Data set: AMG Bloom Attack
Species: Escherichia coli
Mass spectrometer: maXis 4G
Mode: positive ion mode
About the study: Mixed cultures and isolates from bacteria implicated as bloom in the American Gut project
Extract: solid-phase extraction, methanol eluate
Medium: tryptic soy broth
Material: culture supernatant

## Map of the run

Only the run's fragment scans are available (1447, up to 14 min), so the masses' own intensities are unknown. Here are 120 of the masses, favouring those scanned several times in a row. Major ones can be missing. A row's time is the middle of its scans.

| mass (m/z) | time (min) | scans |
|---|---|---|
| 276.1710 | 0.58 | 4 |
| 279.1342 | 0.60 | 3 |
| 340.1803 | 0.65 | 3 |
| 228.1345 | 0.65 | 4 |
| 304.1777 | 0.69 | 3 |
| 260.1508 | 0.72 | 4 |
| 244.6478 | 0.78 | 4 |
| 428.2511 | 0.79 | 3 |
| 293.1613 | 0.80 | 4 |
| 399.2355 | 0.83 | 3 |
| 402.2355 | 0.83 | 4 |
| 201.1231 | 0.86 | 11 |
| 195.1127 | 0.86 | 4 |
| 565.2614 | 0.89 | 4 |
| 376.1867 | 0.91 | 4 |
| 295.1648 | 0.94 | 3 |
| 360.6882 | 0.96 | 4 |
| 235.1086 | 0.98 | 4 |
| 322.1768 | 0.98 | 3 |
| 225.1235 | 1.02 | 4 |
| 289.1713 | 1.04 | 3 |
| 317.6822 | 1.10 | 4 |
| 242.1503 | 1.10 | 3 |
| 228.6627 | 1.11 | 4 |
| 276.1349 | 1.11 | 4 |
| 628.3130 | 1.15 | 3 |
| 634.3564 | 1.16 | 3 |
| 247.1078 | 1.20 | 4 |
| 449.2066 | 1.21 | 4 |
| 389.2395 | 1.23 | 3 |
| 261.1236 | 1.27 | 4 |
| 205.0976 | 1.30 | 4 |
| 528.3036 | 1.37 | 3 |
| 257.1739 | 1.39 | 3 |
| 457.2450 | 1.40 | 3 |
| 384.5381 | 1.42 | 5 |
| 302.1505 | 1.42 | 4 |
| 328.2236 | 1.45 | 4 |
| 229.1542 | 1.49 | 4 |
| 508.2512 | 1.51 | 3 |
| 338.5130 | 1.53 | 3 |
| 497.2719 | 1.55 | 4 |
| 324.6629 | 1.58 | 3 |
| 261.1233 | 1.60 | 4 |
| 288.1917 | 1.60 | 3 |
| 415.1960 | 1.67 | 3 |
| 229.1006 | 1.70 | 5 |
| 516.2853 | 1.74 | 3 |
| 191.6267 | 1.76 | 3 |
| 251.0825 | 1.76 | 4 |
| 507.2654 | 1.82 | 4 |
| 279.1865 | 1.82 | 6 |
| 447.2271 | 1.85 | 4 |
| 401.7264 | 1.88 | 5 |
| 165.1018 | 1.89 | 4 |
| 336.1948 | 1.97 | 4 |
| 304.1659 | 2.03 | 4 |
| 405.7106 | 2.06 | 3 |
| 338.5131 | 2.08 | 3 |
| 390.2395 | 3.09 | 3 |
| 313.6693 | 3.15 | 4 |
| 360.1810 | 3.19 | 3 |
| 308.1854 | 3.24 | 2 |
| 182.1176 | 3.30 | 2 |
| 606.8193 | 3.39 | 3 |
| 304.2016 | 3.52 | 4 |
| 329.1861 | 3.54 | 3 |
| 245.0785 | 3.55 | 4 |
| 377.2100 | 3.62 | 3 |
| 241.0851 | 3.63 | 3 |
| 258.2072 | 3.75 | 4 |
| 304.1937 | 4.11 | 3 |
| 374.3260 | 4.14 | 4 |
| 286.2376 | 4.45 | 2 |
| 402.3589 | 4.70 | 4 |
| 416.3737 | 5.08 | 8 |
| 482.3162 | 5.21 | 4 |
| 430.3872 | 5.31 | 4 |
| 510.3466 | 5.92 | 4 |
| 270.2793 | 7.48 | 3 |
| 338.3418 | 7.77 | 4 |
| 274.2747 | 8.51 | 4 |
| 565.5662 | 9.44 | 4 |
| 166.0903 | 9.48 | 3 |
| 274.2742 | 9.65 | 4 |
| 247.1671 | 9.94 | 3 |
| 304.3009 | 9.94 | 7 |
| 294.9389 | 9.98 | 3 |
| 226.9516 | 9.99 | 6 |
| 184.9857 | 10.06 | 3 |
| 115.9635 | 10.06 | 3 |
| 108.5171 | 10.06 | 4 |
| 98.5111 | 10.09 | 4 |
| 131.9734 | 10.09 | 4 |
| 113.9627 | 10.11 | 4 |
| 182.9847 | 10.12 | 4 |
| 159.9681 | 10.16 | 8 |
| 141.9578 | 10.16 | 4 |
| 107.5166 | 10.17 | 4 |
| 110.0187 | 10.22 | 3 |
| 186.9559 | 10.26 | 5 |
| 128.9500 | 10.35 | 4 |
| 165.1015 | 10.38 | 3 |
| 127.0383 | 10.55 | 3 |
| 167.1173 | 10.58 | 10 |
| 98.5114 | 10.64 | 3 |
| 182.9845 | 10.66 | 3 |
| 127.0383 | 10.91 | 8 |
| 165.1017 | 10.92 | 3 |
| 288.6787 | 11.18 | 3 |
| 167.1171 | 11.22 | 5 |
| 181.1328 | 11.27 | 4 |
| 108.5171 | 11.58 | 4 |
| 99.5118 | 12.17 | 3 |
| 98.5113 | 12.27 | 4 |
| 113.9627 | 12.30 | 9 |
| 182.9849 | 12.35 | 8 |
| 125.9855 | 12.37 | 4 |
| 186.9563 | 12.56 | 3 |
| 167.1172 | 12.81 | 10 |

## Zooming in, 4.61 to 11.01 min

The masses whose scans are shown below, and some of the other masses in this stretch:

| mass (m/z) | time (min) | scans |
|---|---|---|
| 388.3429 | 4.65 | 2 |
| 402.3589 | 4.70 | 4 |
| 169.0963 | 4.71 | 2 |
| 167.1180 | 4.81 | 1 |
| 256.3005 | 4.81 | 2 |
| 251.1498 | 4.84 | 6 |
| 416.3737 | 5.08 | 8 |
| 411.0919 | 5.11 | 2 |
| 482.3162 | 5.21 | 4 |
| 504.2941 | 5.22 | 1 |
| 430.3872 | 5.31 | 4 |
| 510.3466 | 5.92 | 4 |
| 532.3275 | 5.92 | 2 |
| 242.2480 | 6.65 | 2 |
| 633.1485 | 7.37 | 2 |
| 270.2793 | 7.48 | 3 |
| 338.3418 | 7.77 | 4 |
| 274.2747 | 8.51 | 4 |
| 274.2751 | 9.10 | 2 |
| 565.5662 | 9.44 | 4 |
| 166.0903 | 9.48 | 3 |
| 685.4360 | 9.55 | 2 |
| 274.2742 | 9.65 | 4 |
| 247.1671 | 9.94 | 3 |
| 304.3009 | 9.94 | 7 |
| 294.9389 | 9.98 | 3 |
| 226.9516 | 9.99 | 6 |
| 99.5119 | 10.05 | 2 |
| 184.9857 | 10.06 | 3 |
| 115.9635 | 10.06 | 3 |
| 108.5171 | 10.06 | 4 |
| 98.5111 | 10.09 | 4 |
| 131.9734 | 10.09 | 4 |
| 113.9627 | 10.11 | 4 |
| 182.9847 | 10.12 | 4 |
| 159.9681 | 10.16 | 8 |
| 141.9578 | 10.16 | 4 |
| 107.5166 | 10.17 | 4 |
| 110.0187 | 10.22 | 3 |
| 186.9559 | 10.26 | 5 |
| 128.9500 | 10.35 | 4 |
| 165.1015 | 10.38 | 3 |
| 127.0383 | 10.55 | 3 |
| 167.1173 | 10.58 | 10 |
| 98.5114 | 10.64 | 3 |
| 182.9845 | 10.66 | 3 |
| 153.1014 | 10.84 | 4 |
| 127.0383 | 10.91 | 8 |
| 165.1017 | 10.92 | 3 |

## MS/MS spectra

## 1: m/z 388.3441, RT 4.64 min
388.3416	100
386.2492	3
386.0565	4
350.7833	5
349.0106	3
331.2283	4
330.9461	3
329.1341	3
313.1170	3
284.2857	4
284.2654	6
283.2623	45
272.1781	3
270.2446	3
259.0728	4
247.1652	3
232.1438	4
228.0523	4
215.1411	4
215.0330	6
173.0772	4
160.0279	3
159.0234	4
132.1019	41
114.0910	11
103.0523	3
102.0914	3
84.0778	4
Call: [M+H]+ of C22H45NO4; a weak lead is 2-[bis(2-hydroxyethyl)amino]ethyl hexadecanoate, CCCCCCCCCCCCCCCC(=O)OCCN(CCO)CCO or something close to it. This scan alone may not settle the call.
Peak formulas, by exact mass: 102.0914 C5H12NO+; 103.0523 C8H7+; 114.0910 C6H12NO+; 132.1019 C6H14NO2+; 283.2623 C18H35O2+; 388.3416 precursor

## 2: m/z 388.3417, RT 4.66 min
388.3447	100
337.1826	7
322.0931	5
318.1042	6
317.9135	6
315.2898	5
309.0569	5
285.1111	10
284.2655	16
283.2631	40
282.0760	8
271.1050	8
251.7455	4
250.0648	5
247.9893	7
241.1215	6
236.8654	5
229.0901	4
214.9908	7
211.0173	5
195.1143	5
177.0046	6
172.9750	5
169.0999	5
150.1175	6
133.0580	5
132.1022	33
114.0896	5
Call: Best ion formula, uncertain: C22H46NO4+.

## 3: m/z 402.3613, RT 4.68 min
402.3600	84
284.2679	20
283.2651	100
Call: Composition C23H48NO4+; not identified further. This scan alone may not settle the call.

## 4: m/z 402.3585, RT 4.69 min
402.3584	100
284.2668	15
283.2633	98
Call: Likely 2-hexadecanoyloxyethyl-bis(2-hydroxyethyl)-methylazanium, CCCCCCCCCCCCCCCC(=O)OCC[N+](C)(CCO)CCO or a close isomer (C23H48NO4, [M]+).
Peak formulas, by exact mass: 283.2633 C18H35O2+; 402.3584 precursor

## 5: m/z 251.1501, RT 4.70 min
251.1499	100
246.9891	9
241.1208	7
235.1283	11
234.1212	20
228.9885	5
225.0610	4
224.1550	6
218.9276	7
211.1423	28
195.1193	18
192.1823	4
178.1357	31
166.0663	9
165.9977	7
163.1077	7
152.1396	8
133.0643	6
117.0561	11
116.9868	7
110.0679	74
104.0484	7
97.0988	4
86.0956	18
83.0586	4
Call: Best ion formula, uncertain: C12H19N4O2+.

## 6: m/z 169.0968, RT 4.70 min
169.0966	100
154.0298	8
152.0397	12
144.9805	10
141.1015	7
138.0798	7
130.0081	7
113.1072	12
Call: Best ion formula, uncertain: C8H13N2O2+. This scan alone may not settle the call.

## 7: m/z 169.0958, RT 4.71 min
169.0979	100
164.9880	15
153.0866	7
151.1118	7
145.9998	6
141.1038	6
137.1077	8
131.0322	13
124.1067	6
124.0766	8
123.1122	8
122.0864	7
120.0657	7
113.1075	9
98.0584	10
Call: Best ion formula, uncertain: C8H13N2O2+. This scan alone may not settle the call.

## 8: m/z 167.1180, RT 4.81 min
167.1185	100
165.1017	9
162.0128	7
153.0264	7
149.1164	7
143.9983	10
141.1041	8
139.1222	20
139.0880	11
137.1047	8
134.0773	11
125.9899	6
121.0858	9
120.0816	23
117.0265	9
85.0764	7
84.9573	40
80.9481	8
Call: Neutral losses: CO to 139.1222. Small ions: 85.0764 C4H9N2+.

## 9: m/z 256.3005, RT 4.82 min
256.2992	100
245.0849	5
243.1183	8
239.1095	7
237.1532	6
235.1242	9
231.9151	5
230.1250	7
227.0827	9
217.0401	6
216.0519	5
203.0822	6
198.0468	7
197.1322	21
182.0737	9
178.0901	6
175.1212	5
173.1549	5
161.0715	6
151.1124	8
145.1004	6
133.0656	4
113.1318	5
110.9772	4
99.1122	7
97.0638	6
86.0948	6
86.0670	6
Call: Small ions: 113.1318 C8H17+, 86.0948 C5H12N+. Commonly read as 86.0948 (leucine or isoleucine immonium), though other structures fit.

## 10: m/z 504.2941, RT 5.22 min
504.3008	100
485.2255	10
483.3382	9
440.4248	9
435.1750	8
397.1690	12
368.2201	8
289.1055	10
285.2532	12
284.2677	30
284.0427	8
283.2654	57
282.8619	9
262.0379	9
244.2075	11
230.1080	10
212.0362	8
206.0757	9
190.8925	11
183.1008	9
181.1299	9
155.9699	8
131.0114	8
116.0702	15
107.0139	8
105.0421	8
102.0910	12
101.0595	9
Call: Small ions: 116.0702 C5H10NO2+.

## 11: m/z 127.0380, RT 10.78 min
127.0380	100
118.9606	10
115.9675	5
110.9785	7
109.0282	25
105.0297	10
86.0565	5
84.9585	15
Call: Best ion formula, uncertain: C6H7O3+. This scan alone may not settle the call.

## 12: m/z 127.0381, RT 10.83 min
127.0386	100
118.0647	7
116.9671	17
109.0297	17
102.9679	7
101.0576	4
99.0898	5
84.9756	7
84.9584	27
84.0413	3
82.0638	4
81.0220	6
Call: Composition C6H7O3+; not identified further. This scan alone may not settle the call.

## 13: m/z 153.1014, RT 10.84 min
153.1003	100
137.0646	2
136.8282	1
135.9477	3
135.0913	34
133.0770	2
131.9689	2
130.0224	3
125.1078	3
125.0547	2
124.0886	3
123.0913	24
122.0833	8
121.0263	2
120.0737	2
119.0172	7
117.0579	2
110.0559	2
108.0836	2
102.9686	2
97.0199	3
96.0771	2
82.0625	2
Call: Ion C8H13N2O+, likely [M+H]+ of C8H12N2O; structure open.
Peak formulas, by exact mass: 123.0913 C7H11N2+; 125.1078 C7H13N2+; 135.0913 C8H11N2+; 153.1003 precursor
Chance of each structure for C8H12N2O [M+H]+: CCc1cncc(CCO)n1 (in silico) 0.04; CCc1cnc(CCO)cn1 (in silico) 0.04; Cc1cnc(CCO)c(C)n1 (in silico) 0.04; not listed 0.88

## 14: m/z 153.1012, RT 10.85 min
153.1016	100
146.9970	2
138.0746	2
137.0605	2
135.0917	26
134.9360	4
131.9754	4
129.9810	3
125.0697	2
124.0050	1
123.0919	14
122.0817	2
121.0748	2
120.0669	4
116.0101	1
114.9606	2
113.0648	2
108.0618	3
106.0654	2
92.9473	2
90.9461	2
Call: Ion C8H13N2O+, likely [M+H]+ of C8H12N2O; structure open. This scan alone may not settle the call.
Peak formulas, by exact mass: 106.0654 C7H8N+; 121.0748 C7H9N2+; 123.0919 C7H11N2+; 125.0697 C6H9N2O+; 135.0917 C8H11N2+; 153.1016 precursor

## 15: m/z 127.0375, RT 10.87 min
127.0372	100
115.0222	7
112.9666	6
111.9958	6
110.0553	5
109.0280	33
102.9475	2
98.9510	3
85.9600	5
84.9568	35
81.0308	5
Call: Best ion formula, uncertain: C6H7O3+.

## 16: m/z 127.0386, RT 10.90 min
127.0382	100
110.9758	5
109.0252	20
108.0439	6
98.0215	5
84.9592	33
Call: Best ion formula, uncertain: C6H7O3+.

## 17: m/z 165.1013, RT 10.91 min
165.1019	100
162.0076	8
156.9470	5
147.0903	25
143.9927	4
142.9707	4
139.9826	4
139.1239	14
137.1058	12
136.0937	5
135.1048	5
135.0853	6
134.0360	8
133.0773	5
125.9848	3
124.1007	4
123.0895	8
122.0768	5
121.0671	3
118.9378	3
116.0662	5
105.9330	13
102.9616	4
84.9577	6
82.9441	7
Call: Best ion formula, uncertain: C9H13N2O+. This scan alone may not settle the call.

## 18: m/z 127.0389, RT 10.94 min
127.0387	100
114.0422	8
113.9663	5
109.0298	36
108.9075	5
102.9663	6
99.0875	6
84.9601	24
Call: Composition C6H7O3+; not identified further. This scan alone may not settle the call.

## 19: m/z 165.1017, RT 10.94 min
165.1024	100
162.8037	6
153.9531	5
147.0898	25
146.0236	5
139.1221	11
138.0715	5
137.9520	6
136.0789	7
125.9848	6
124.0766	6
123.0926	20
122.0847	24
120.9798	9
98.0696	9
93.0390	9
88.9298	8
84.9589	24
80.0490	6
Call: Best ion formula, uncertain: C9H13N2O+.

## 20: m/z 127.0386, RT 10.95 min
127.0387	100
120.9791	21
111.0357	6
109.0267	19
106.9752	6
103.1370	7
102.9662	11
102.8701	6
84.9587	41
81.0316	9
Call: Best ion formula, uncertain: C6H7O3+.

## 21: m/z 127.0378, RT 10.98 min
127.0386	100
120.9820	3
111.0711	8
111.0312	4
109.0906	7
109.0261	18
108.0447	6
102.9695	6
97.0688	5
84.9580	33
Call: Best ion formula, uncertain: C6H7O3+. This scan alone may not settle the call.

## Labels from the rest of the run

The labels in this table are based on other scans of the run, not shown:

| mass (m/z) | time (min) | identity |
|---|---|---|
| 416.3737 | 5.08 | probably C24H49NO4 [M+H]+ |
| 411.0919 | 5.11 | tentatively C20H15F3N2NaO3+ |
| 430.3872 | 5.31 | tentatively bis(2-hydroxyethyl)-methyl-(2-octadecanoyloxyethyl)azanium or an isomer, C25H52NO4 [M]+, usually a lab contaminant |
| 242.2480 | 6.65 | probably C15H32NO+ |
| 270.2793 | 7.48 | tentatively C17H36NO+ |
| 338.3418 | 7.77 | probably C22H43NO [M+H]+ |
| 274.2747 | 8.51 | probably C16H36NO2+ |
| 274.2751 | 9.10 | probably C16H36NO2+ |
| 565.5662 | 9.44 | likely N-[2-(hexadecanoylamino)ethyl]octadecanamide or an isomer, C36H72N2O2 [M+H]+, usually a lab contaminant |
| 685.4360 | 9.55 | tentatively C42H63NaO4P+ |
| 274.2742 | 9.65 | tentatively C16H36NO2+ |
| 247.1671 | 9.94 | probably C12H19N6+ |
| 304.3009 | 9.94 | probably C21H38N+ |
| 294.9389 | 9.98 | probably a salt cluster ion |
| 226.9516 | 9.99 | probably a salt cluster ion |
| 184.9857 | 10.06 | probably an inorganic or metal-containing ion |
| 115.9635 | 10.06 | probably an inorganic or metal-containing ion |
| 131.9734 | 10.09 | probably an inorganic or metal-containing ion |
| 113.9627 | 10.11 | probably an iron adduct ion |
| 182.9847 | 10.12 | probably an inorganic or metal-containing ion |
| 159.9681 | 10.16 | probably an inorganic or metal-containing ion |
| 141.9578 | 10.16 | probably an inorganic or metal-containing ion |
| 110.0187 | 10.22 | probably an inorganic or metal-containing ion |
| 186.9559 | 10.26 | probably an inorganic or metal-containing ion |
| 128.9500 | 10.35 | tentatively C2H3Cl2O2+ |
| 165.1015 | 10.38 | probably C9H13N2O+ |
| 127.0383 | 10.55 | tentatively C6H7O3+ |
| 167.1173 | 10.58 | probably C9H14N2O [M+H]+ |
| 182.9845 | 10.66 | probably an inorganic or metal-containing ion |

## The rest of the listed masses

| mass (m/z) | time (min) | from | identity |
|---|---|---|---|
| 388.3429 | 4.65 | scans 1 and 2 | tentatively 2-[bis(2-hydroxyethyl)amino]ethyl hexadecanoate or an isomer, C22H45NO4 [M+H]+, usually a lab contaminant |
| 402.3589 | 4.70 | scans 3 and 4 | likely 2-hexadecanoyloxyethyl-bis(2-hydroxyethyl)-methylazanium or an isomer, C23H48NO4 [M]+, usually a lab contaminant |
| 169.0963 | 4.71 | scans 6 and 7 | tentatively C8H13N2O2+ |
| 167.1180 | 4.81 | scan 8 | no label |
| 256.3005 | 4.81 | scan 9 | no label |
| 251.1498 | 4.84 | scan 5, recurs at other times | tentatively C12H19N4O2+ (perhaps background, or a peak's tail) |
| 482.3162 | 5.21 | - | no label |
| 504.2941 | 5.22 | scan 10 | no label |
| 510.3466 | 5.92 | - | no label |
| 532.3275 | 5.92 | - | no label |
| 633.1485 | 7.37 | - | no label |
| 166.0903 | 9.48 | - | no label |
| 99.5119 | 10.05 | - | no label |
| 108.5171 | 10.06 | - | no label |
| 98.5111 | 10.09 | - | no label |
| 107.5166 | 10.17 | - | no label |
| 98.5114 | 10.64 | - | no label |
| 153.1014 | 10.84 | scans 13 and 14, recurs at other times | probably C8H12N2O [M+H]+ (perhaps background, or a peak's tail) |
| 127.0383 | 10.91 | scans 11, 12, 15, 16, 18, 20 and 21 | tentatively C6H7O3+ |
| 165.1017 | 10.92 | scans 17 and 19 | tentatively C9H13N2O+ |